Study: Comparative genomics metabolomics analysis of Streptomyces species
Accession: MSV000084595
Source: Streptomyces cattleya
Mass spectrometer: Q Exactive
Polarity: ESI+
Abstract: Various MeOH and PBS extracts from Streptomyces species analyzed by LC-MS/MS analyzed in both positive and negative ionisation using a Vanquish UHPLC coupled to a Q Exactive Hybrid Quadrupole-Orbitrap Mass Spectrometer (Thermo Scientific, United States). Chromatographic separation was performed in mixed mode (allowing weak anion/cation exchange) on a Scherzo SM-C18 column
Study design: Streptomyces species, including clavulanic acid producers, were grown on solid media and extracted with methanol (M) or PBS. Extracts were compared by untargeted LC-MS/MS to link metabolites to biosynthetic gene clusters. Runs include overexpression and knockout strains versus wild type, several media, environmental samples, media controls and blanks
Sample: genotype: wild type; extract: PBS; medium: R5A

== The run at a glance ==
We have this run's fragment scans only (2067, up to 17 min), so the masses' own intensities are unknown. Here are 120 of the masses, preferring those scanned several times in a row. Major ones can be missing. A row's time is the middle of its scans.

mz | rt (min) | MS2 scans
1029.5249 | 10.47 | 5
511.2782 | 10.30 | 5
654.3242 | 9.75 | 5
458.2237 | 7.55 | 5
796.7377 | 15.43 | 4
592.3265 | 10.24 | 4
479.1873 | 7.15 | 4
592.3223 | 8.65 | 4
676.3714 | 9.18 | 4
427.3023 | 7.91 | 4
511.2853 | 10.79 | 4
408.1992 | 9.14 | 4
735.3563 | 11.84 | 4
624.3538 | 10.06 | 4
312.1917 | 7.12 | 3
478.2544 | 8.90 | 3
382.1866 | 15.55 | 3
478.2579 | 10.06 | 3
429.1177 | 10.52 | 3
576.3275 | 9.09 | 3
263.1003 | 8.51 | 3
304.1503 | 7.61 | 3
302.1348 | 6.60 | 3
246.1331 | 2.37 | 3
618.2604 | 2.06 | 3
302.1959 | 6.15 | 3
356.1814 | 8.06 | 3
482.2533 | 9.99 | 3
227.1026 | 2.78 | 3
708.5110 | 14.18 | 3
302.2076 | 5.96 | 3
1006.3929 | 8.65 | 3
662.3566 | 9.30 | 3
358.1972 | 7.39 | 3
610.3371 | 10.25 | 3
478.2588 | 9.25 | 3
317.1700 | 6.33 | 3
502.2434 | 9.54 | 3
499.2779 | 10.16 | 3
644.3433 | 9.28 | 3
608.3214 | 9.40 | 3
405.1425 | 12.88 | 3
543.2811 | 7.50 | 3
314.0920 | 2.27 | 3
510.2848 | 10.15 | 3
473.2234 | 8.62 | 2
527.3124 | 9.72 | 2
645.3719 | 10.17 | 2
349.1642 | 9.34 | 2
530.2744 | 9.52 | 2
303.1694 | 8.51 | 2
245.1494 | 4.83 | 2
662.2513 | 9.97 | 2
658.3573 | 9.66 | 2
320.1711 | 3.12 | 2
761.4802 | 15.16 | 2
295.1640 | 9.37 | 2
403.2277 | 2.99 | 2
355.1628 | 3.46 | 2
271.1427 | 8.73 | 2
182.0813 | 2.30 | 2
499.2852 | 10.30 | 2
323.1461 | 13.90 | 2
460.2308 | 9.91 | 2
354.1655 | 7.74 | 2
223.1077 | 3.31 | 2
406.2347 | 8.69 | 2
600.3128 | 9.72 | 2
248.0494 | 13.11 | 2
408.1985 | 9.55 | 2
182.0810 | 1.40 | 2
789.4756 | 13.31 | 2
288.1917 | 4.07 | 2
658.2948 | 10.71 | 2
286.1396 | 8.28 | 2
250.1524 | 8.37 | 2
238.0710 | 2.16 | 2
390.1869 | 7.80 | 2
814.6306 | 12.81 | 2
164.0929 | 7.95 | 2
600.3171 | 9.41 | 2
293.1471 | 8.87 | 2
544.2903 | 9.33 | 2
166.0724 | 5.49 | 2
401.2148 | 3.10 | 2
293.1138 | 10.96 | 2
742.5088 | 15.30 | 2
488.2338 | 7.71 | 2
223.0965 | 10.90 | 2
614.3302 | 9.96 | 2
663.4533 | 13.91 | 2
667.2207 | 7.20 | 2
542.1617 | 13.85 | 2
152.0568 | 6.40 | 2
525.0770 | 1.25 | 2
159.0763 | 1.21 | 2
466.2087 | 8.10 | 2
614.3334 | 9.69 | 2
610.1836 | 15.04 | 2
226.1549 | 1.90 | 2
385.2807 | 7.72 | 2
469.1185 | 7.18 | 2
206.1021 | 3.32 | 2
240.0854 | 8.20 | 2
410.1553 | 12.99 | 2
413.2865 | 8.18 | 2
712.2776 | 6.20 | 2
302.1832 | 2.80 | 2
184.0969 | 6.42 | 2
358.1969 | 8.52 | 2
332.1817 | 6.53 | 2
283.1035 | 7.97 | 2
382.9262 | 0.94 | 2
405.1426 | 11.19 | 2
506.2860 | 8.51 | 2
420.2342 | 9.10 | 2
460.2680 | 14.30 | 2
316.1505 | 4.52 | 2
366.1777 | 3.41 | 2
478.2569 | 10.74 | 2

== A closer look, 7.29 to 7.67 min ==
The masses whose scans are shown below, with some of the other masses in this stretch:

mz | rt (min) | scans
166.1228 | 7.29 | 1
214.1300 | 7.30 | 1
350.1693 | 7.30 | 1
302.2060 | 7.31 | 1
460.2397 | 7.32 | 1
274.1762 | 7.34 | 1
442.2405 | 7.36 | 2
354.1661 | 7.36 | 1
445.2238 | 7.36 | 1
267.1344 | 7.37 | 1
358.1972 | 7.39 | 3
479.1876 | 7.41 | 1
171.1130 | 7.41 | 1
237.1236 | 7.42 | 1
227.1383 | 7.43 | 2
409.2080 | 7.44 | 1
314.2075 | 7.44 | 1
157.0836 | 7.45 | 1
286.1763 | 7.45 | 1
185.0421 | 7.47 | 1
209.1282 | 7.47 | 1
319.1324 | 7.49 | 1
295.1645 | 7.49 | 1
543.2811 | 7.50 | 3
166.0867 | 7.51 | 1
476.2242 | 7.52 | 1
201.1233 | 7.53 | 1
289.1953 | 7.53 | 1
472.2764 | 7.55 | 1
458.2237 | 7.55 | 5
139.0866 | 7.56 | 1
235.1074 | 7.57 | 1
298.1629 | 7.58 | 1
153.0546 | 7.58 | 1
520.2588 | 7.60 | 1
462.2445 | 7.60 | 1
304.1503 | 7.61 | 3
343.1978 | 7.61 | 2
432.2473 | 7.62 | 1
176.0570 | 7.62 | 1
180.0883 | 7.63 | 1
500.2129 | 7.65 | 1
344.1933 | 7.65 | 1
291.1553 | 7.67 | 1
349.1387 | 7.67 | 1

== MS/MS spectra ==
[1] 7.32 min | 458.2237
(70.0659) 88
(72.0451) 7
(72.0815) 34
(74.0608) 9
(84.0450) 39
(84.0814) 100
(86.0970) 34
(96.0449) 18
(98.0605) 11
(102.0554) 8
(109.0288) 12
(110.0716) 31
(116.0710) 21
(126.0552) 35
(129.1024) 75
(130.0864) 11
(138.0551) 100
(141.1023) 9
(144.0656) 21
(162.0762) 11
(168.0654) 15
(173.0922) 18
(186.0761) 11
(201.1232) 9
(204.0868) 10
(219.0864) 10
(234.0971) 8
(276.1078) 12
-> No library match. No confident formula. Fragments with one fitting formula: 173.0922 C7H13N2O3+, 144.0656 C6H10NO3+, 141.1023 C7H13N2O+, 138.0551 C7H8NO2+, 130.0864 C6H12NO2+, 129.1024 C6H13N2O+, 126.0552 C6H8NO2+, 116.0710 C5H10NO2+, 110.0716 C5H8N3+, 109.0288 C6H5O2+, 102.0554 C4H8NO2+, 98.0605 C5H8NO+, 96.0449 C5H6NO+, 86.0970 C5H12N+, 84.0814 C5H10N+, 84.0450 C4H6NO+, 74.0608 C3H8NO+, 72.0815 C4H10N+, 72.0451 C3H6NO+. Commonly read as 110.0716 (histidine immonium), 86.0970 (leucine or isoleucine immonium), 84.0814 (lysine or pipecolate immonium), though other structures fit.

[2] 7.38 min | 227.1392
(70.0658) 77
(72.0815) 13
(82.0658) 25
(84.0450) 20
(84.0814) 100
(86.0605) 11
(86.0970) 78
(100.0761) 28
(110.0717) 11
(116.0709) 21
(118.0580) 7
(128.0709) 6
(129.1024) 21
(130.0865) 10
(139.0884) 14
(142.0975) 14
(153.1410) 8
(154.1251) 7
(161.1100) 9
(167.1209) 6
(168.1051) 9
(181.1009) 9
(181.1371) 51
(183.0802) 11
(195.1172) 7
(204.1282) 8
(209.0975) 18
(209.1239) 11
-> Ion C11H19N2O3+, likely [M+H]+ of C11H18N2O3; structure open.
Peak assignments:
70.0658 = C4H8N+
72.0815 = C4H10N+
82.0658 = C5H8N+
84.0450 = C4H6NO+
84.0814 = C5H10N+
86.0605 = C4H8NO+
86.0970 = C5H12N+
100.0761 = C5H10NO+
116.0709 = C5H10NO2+
128.0709 = C6H10NO2+ (loss of C5H9NO)
129.1024 = C6H13N2O+ (loss of C5H6O2)
130.0865 = C6H12NO2+ (loss of C5H7NO)

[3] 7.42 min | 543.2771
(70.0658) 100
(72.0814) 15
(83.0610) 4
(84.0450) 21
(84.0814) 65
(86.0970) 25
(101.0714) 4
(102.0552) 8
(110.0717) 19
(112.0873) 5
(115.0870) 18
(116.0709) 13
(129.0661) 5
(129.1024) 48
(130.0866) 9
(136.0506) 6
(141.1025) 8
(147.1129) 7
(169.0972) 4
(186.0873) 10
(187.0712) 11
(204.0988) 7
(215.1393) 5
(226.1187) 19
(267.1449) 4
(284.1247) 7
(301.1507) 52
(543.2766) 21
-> Ion C23H39N6O9+, likely [M+H]+ of C23H38N6O9; structure open. A better scan would help confirm this.
Peak assignments:
70.0658 = C4H8N+
72.0814 = C4H10N+
83.0610 = C4H7N2+
84.0450 = C4H6NO+
84.0814 = C5H10N+
86.0970 = C5H12N+
101.0714 = C4H9N2O+
102.0552 = C4H8NO2+
110.0717 = C5H8N3+
112.0873 = C5H10N3+
115.0870 = C5H11N2O+
116.0709 = C5H10NO2+
129.0661 = C5H9N2O2+
129.1024 = C6H13N2O+
130.0866 = C6H12NO2+
136.0506 = C6H6N3O+
141.1025 = C7H13N2O+
147.1129 = C6H15N2O2+
169.0972 = C8H13N2O2+
186.0873 = C7H12N3O3+
187.0712 = C7H11N2O4+
204.0988 = C7H14N3O4+
215.1393 = C10H19N2O3+
226.1187 = C10H16N3O3+
284.1247 = C12H18N3O5+
543.2766 = precursor

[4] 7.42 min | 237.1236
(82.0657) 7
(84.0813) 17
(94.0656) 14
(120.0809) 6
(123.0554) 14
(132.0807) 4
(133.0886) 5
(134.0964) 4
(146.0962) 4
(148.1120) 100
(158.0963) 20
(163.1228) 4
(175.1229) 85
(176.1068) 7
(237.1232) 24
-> The ion is C12H17N2O3+.
Chance of each structure for C12H18N2O4 [M+H-H2O]+:
pyrraline, NC(CCCCn1c(C=O)ccc1CO)C(=O)O: 0.25
other: 0.75
Peak assignments:
82.0657 = C5H8N+
84.0813 = C5H10N+
94.0656 = C6H8N+
120.0809 = C8H10N+
123.0554 = C6H7N2O+
132.0807 = C9H10N+
134.0964 = C9H12N+
146.0962 = C10H12N+ (loss of C2H5NO3)
148.1120 = C10H14N+ (loss of C2H3NO3)
158.0963 = C11H12N+ (loss of CH5NO3)
163.1228 = C10H15N2+ (loss of C2H2O3)
175.1229 = C11H15N2+ (loss of CH2O3)
176.1068 = C11H14NO+ (loss of CH3NO2)
237.1232 = precursor

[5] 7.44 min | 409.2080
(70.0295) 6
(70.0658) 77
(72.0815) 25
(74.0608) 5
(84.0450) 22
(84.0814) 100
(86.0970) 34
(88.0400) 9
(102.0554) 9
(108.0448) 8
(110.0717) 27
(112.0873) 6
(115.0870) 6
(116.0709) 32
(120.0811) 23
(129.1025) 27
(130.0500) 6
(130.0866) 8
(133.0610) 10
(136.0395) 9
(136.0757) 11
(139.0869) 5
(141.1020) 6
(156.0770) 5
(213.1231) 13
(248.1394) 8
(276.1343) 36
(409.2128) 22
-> Ion C19H29N4O6+, likely [M+H]+ of C19H28N4O6; structure open. A better scan would help confirm this.
Peak assignments:
70.0295 = C3H4NO+
70.0658 = C4H8N+
72.0815 = C4H10N+
74.0608 = C3H8NO+
84.0450 = C4H6NO+
84.0814 = C5H10N+
86.0970 = C5H12N+
88.0400 = C3H6NO2+
102.0554 = C4H8NO2+
108.0448 = C6H6NO+
110.0717 = C5H8N3+
112.0873 = C5H10N3+
115.0870 = C5H11N2O+
116.0709 = C5H10NO2+
120.0811 = C8H10N+
129.1025 = C6H13N2O+
130.0500 = C5H8NO3+
130.0866 = C6H12NO2+
133.0610 = C4H9N2O3+
136.0395 = C7H6NO2+
136.0757 = C8H10NO+
139.0869 = C7H11N2O+
141.1020 = C7H13N2O+
156.0770 = C6H10N3O2+
213.1231 = C10H17N2O3+
248.1394 = C13H18N3O2+
276.1343 = C14H18N3O3+
409.2128 = precursor

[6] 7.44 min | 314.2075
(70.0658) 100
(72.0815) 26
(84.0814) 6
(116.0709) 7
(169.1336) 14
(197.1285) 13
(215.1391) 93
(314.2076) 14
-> Ion C15H28N3O4+, likely [M+H]+ of C15H27N3O4; structure open.
Chance of each structure for C15H27N3O4 [M+H]+:
Val-Pro-Val, CC(C)C(N)C(=O)N1CCCC1C(=O)NC(C(=O)O)C(C)C: 0.22
Pro-Val-Val, CC(C)C(NC(=O)C(NC(=O)C1CCCN1)C(C)C)C(=O)O: 0.08
Val-Val-Pro, CC(C)C(N)C(=O)NC(C(=O)N1CCCC1C(=O)O)C(C)C: 0.06
other: 0.64
Peak assignments:
70.0658 = C4H8N+
72.0815 = C4H10N+
84.0814 = C5H10N+
116.0709 = C5H10NO2+
169.1336 = C9H17N2O+
197.1285 = C10H17N2O2+
215.1391 = C10H19N2O3+ (loss of C5H9NO)
314.2076 = precursor

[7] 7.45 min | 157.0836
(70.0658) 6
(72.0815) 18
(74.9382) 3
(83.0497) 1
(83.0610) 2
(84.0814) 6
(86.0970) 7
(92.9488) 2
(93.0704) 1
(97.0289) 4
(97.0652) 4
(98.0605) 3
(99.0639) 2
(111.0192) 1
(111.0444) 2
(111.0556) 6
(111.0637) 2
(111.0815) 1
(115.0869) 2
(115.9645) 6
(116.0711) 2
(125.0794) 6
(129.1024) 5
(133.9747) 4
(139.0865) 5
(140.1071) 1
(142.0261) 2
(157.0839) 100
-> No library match. No confident formula. Fragments with one fitting formula: 116.0711 C5H10NO2+, 115.0869 C5H11N2O+, 111.0556 C5H7N2O+, 111.0444 C6H7O2+, 98.0605 C5H8NO+, 97.0289 C5H5O2+, 84.0814 C5H10N+, 83.0610 C4H7N2+, 83.0497 C5H7O+. Commonly read as 84.0814 (lysine or pipecolate immonium), though other structures fit.

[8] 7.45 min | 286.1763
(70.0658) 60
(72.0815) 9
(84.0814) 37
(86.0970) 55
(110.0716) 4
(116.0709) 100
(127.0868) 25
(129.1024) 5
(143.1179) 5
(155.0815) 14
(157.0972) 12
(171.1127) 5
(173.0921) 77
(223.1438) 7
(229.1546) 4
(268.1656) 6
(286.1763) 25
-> Ion C13H24N3O4+, likely [M+H]+ of C13H23N3O4; structure open.
Chance of each structure for C13H23N3O4 [M+H]+:
Gly-Pro-Ile, CCC(C)C(NC(=O)C1CCCN1C(=O)CN)C(=O)O: 0.14
Gly-Pro-Leu, CC(C)CC(NC(=O)C1CCCN1C(=O)CN)C(=O)O: 0.10
other: 0.76
Peak assignments:
70.0658 = C4H8N+
72.0815 = C4H10N+
84.0814 = C5H10N+
86.0970 = C5H12N+
110.0716 = C5H8N3+
116.0709 = C5H10NO2+
127.0868 = C6H11N2O+
129.1024 = C6H13N2O+
143.1179 = C7H15N2O+
155.0815 = C7H11N2O2+
157.0972 = C7H13N2O2+
171.1127 = C8H15N2O2+
173.0921 = C7H13N2O3+
223.1438 = C12H19N2O2+ (loss of CH5NO2)
229.1546 = C11H21N2O3+ (loss of C2H3NO)
268.1656 = C13H22N3O3+ (loss of H2O)
286.1763 = precursor

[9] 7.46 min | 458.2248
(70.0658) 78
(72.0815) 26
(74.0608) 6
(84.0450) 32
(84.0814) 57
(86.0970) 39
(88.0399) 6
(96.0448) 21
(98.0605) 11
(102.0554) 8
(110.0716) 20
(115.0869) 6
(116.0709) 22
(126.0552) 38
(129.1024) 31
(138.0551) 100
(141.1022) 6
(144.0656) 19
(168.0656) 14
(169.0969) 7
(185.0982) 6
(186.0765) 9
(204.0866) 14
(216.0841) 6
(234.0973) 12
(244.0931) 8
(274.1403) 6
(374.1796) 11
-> Best ion formula, uncertain: C19H32N5O8+. Another ion of the same compound would help confirm this.
Peak assignments:
70.0658 = C4H8N+
72.0815 = C4H10N+
74.0608 = C3H8NO+
84.0450 = C4H6NO+
84.0814 = C5H10N+
86.0970 = C5H12N+
88.0399 = C3H6NO2+
96.0448 = C5H6NO+
98.0605 = C5H8NO+
102.0554 = C4H8NO2+
110.0716 = C5H8N3+
115.0869 = C5H11N2O+
116.0709 = C5H10NO2+
126.0552 = C6H8NO2+
129.1024 = C6H13N2O+
138.0551 = C7H8NO2+
141.1022 = C7H13N2O+
144.0656 = C6H10NO3+
168.0656 = C8H10NO3+
169.0969 = C8H13N2O2+
186.0765 = C8H12NO4+
204.0866 = C8H14NO5+
234.0973 = C9H16NO6+
244.0931 = C9H14N3O5+
274.1403 = C11H20N3O5+
374.1796 = C15H26N4O7+•

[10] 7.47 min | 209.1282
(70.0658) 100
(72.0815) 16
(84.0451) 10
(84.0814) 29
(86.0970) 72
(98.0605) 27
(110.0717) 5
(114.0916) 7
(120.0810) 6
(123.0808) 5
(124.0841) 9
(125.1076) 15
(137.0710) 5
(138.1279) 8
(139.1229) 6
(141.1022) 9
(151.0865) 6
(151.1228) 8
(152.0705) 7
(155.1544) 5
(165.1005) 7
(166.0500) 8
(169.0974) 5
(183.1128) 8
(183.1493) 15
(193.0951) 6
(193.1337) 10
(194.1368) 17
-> The ion is C11H17N2O2+. Class: Carboxylic acids and derivatives.
Peak assignments:
70.0658 = C4H8N+
72.0815 = C4H10N+
84.0451 = C4H6NO+
84.0814 = C5H10N+
86.0970 = C5H12N+
98.0605 = C5H8NO+
114.0916 = C6H12NO+ (loss of C5H5NO)
120.0810 = C8H10N+ (loss of C3H7NO2)
123.0808 = C8H11O+ (loss of C3H6N2O)
125.1076 = C7H13N2+ (loss of C4H4O2)
137.0710 = C7H9N2O+ (loss of C4H8O)
138.1279 = C9H16N+ (loss of C2HNO2)
139.1229 = C8H15N2+ (loss of C3H2O2)
141.1022 = C7H13N2O+ (loss of C4H4O)
151.0865 = C8H11N2O+ (loss of C3H6O)
151.1228 = C9H15N2+ (loss of C2H2O2)
152.0705 = C8H10NO2+ (loss of C3H7N)
169.0974 = C8H13N2O2+ (loss of C3H4)
183.1128 = C9H15N2O2+ (loss of C2H2)

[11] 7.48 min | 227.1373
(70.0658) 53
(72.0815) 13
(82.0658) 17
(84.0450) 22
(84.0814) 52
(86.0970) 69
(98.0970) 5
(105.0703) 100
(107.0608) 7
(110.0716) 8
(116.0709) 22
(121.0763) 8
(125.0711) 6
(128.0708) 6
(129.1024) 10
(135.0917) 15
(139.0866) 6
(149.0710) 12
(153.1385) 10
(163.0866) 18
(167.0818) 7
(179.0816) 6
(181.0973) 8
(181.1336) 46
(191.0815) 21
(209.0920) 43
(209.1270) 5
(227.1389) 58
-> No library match. No confident formula. Fragments with one fitting formula: 167.0818 C8H11N2O2+, 153.1385 C9H17N2+, 139.0866 C7H11N2O+, 135.0917 C8H11N2+, 129.1024 C6H13N2O+, 128.0708 C6H10NO2+, 125.0711 C6H9N2O+, 121.0763 C7H9N2+, 116.0709 C5H10NO2+, 86.0970 C5H12N+, 84.0814 C5H10N+, 72.0815 C4H10N+, 70.0658 C4H8N+. Commonly read as 86.0970 (leucine or isoleucine immonium), 84.0814 (lysine or pipecolate immonium), 70.0658 (proline immonium), though other structures fit.

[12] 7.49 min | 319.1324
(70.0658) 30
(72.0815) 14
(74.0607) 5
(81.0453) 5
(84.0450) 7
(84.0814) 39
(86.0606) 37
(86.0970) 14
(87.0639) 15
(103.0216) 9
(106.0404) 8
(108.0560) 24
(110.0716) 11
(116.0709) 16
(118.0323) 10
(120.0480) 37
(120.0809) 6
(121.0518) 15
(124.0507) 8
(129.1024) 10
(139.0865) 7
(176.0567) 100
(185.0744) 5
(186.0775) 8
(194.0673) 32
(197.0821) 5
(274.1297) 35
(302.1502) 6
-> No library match. No confident formula. Fragments with one fitting formula: 139.0865 C7H11N2O+, 129.1024 C6H13N2O+, 124.0507 C5H6N3O+, 120.0809 C8H10N+, 116.0709 C5H10NO2+, 110.0716 C5H8N3+, 108.0560 C5H6N3+, 106.0404 C5H4N3+, 86.0970 C5H12N+, 86.0606 C4H8NO+, 84.0814 C5H10N+, 84.0450 C4H6NO+, 72.0815 C4H10N+, 70.0658 C4H8N+. Commonly read as 84.0814 (lysine or pipecolate immonium), 70.0658 (proline immonium), though other structures fit.

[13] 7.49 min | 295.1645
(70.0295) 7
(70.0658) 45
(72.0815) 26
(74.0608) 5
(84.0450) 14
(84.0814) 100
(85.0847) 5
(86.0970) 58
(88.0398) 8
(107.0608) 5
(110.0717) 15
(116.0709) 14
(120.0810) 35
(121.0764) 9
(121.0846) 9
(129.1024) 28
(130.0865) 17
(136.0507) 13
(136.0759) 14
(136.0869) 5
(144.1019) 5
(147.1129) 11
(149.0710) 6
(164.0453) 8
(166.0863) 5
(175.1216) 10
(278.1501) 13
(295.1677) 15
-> Ion C15H23N2O4+, likely [M+H]+ of C15H22N2O4; structure open.
Peak assignments:
70.0295 = C3H4NO+
70.0658 = C4H8N+
72.0815 = C4H10N+
74.0608 = C3H8NO+
84.0450 = C4H6NO+
84.0814 = C5H10N+
86.0970 = C5H12N+
88.0398 = C3H6NO2+
107.0608 = C6H7N2+
116.0709 = C5H10NO2+
120.0810 = C8H10N+
121.0764 = C7H9N2+
129.1024 = C6H13N2O+
130.0865 = C6H12NO2+
136.0759 = C8H10NO+
144.1019 = C7H14NO2+
147.1129 = C6H15N2O2+
149.0710 = C8H9N2O+
166.0863 = C9H12NO2+
295.1677 = precursor

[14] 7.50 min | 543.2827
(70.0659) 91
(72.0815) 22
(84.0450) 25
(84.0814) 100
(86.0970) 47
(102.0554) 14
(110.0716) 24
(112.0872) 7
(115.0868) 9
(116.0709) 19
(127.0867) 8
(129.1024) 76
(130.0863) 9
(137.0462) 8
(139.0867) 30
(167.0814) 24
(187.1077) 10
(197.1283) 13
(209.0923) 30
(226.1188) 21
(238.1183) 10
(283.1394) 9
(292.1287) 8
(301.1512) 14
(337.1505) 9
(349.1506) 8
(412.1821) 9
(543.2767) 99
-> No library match. No confident formula. Fragments with one fitting formula: 139.0867 C7H11N2O+, 137.0462 C5H5N4O+, 130.0863 C6H12NO2+, 129.1024 C6H13N2O+, 127.0867 C6H11N2O+, 116.0709 C5H10NO2+, 115.0868 C5H11N2O+, 112.0872 C5H10N3+, 110.0716 C5H8N3+, 102.0554 C4H8NO2+, 86.0970 C5H12N+, 84.0814 C5H10N+, 84.0450 C4H6NO+. Commonly read as 110.0716 (histidine immonium), 86.0970 (leucine or isoleucine immonium), 84.0814 (lysine or pipecolate immonium), though other structures fit.

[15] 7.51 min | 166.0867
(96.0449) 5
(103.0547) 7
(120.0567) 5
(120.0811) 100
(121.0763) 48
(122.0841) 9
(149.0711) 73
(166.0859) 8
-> Ion C9H12NO2+, likely [M+H]+ of C9H11NO2; structure open. Some main peaks are unassigned, so the spectrum may be mixed.

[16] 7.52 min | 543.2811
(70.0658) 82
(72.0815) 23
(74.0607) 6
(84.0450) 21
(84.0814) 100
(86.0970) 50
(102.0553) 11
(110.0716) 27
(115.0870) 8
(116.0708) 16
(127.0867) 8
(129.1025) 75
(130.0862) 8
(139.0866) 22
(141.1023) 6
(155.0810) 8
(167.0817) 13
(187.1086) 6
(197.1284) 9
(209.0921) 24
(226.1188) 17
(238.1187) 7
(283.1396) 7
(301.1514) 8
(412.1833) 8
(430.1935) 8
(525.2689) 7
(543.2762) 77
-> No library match. Tentative formulas, best first: C28H39N4O7+ 0.37. Fragments with one fitting formula: 167.0817 C8H11N2O2+, 141.1023 C7H13N2O+, 139.0866 C7H11N2O+, 130.0862 C6H12NO2+, 129.1025 C6H13N2O+, 127.0867 C6H11N2O+, 116.0708 C5H10NO2+, 115.0870 C5H11N2O+, 110.0716 C5H8N3+, 102.0553 C4H8NO2+, 86.0970 C5H12N+, 84.0814 C5H10N+, 84.0450 C4H6NO+, 74.0607 C3H8NO+, 72.0815 C4H10N+, 70.0658 C4H8N+. Commonly read as 110.0716 (histidine immonium), 86.0970 (leucine or isoleucine immonium), 84.0814 (lysine or pipecolate immonium), though other structures fit.

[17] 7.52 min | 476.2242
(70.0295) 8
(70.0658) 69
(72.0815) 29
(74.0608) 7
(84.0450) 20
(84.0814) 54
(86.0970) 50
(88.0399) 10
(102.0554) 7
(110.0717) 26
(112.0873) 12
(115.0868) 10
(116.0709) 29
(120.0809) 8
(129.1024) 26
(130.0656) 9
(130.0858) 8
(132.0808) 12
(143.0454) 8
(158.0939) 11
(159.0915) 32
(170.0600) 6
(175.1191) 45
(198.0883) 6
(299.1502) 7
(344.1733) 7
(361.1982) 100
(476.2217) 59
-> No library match. Tentative formulas, best first: C20H34N3O10+ 0.16. Fragments with one fitting formula: 159.0915 C10H11N2+, 143.0454 C5H7N2O3+, 132.0808 C9H10N+, 130.0656 C9H8N+, 129.1024 C6H13N2O+, 120.0809 C8H10N+, 116.0709 C5H10NO2+, 115.0868 C5H11N2O+, 112.0873 C5H10N3+, 110.0717 C5H8N3+, 102.0554 C4H8NO2+, 88.0399 C3H6NO2+, 86.0970 C5H12N+, 84.0814 C5H10N+, 84.0450 C4H6NO+, 74.0608 C3H8NO+, 72.0815 C4H10N+, 70.0658 C4H8N+. Commonly read as 159.0915 (tryptophan immonium), 110.0717 (histidine immonium), 86.0970 (leucine or isoleucine immonium), though other structures fit.

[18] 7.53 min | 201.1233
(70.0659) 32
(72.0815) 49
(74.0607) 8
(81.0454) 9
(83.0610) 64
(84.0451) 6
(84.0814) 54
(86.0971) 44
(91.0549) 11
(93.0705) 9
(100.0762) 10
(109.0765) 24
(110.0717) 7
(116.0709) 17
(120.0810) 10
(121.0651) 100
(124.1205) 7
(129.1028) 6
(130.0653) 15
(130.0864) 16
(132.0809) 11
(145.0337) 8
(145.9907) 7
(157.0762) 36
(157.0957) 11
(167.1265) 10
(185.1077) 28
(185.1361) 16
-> Best ion formula, uncertain: C9H17N2O3+.
Peak assignments:
70.0659 = C4H8N+
72.0815 = C4H10N+
74.0607 = C3H8NO+
81.0454 = C4H5N2+
83.0610 = C4H7N2+
84.0451 = C4H6NO+
84.0814 = C5H10N+
86.0971 = C5H12N+
91.0549 = C7H7+
93.0705 = C7H9+
100.0762 = C5H10NO+
109.0765 = C6H9N2+ (loss of C3H8O3)
116.0709 = C5H10NO2+ (loss of C4H7NO)
120.0810 = C8H10N+
121.0651 = C8H9O+
129.1028 = C6H13N2O+ (loss of C3H4O2)
130.0653 = C9H8N+
130.0864 = C6H12NO2+ (loss of C3H5NO)

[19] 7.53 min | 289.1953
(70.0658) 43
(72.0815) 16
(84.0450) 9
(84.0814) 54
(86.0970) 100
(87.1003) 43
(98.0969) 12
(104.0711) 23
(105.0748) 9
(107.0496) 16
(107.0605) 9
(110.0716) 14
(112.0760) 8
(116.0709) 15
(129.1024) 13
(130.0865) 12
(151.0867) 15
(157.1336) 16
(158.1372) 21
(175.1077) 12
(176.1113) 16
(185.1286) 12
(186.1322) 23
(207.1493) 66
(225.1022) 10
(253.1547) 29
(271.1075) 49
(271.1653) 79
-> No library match. No confident formula. Fragments with one fitting formula: 157.1336 C8H17N2O+, 130.0865 C6H12NO2+, 129.1024 C6H13N2O+, 116.0709 C5H10NO2+, 112.0760 C6H10NO+, 104.0711 C4H10NO2+, 98.0969 C6H12N+, 86.0970 C5H12N+, 84.0814 C5H10N+, 84.0450 C4H6NO+, 72.0815 C4H10N+, 70.0658 C4H8N+. Commonly read as 86.0970 (leucine or isoleucine immonium), 84.0814 (lysine or pipecolate immonium), 70.0658 (proline immonium), though other structures fit.

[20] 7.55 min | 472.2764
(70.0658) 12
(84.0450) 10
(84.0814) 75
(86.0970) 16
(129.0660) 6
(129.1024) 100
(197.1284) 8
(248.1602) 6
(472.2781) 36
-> Best ion formula, uncertain: C21H38N5O7+.
Peak assignments:
70.0658 = C4H8N+
84.0450 = C4H6NO+
84.0814 = C5H10N+
86.0970 = C5H12N+
129.0660 = C5H9N2O2+
129.1024 = C6H13N2O+
197.1284 = C10H17N2O2+
248.1602 = C10H22N3O4+
472.2781 = precursor

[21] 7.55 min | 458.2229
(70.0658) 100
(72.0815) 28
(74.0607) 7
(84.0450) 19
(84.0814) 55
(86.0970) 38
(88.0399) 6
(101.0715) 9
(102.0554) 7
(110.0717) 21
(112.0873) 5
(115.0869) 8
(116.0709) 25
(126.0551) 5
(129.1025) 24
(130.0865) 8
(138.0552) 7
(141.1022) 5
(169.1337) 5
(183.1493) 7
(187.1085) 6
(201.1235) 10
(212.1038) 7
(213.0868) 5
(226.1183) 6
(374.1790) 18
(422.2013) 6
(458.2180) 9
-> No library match. No confident formula. Fragments with one fitting formula: 169.1337 C9H17N2O+, 141.1022 C7H13N2O+, 138.0552 C7H8NO2+, 130.0865 C6H12NO2+, 129.1025 C6H13N2O+, 126.0551 C6H8NO2+, 116.0709 C5H10NO2+, 115.0869 C5H11N2O+, 110.0717 C5H8N3+, 102.0554 C4H8NO2+, 101.0715 C4H9N2O+, 88.0399 C3H6NO2+, 86.0970 C5H12N+, 84.0814 C5H10N+, 84.0450 C4H6NO+, 74.0607 C3H8NO+, 72.0815 C4H10N+, 70.0658 C4H8N+. Commonly read as 110.0717 (histidine immonium), 86.0970 (leucine or isoleucine immonium), 84.0814 (lysine or pipecolate immonium), though other structures fit.

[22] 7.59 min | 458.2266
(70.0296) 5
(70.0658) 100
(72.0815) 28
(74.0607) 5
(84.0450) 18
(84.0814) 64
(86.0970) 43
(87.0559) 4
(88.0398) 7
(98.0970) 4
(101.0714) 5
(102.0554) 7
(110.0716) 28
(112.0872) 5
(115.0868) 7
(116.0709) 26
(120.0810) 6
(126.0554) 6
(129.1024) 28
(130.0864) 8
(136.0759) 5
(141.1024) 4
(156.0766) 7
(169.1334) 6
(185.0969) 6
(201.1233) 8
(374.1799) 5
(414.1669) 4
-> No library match. Tentative formulas, best first: C22H33N3NaO6+ 0.09. Fragments with one fitting formula: 156.0766 C6H10N3O2+, 130.0864 C6H12NO2+, 129.1024 C6H13N2O+, 126.0554 C6H8NO2+, 120.0810 C8H10N+, 116.0709 C5H10NO2+, 115.0868 C5H11N2O+, 112.0872 C5H10N3+, 110.0716 C5H8N3+, 102.0554 C4H8NO2+, 88.0398 C3H6NO2+, 86.0970 C5H12N+, 84.0814 C5H10N+, 84.0450 C4H6NO+, 72.0815 C4H10N+, 70.0658 C4H8N+. Commonly read as 110.0716 (histidine immonium), 86.0970 (leucine or isoleucine immonium), 84.0814 (lysine or pipecolate immonium), though other structures fit.

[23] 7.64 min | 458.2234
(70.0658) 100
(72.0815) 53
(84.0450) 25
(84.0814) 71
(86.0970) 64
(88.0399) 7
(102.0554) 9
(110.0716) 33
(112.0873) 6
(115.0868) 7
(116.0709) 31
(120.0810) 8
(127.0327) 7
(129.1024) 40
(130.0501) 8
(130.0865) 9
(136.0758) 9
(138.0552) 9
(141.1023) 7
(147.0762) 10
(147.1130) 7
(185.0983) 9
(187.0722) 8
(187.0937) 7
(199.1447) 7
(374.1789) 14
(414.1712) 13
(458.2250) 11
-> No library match. No confident formula. Fragments with one fitting formula: 147.1130 C6H15N2O2+, 147.0762 C5H11N2O3+, 141.1023 C7H13N2O+, 138.0552 C7H8NO2+, 136.0758 C8H10NO+, 130.0865 C6H12NO2+, 130.0501 C5H8NO3+, 129.1024 C6H13N2O+, 120.0810 C8H10N+, 116.0709 C5H10NO2+, 115.0868 C5H11N2O+, 112.0873 C5H10N3+, 110.0716 C5H8N3+, 102.0554 C4H8NO2+, 88.0399 C3H6NO2+, 86.0970 C5H12N+, 84.0814 C5H10N+, 84.0450 C4H6NO+, 72.0815 C4H10N+, 70.0658 C4H8N+. Commonly read as 110.0716 (histidine immonium), 86.0970 (leucine or isoleucine immonium), 84.0814 (lysine or pipecolate immonium), though other structures fit.

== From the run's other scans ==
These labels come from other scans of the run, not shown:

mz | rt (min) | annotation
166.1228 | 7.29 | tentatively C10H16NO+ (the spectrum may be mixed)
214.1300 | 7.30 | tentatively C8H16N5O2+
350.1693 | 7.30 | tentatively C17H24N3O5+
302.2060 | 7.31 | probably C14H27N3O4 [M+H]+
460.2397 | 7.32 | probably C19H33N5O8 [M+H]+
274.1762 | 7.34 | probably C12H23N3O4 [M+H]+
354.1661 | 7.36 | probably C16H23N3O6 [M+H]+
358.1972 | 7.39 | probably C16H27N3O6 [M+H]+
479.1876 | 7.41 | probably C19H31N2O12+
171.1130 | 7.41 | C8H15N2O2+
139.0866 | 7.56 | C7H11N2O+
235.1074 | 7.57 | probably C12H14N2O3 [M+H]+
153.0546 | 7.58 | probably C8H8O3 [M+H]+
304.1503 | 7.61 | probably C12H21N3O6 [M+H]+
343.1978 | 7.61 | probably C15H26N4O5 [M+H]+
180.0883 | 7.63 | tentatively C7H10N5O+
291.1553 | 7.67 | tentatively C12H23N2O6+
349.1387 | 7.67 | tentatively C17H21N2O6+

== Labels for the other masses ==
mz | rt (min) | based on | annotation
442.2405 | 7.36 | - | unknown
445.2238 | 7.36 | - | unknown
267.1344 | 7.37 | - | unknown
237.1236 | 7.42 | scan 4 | C12H17N2O3+
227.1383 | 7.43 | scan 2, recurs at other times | probably C11H18N2O3 [M+H]+ (perhaps background, or a peak's tail)
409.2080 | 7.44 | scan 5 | probably C19H28N4O6 [M+H]+
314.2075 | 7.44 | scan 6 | probably C15H27N3O4 [M+H]+
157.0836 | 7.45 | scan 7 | unknown
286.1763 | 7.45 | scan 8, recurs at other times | probably C13H23N3O4 [M+H]+ (perhaps background, or a peak's tail)
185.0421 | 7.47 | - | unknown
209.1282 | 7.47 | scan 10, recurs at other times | C11H17N2O2+ (perhaps background, or a peak's tail)
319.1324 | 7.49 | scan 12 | unknown
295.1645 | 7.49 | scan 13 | probably C15H22N2O4 [M+H]+
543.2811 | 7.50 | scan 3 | probably C23H38N6O9 [M+H]+
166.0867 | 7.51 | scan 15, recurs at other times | probably C9H11NO2 [M+H]+ (the spectrum may be mixed) (perhaps background, or a peak's tail)
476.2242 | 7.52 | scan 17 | unknown
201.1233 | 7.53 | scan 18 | tentatively C9H17N2O3+
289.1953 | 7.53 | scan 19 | unknown
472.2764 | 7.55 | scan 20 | tentatively C21H38N5O7+
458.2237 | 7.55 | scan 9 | tentatively C19H32N5O8+
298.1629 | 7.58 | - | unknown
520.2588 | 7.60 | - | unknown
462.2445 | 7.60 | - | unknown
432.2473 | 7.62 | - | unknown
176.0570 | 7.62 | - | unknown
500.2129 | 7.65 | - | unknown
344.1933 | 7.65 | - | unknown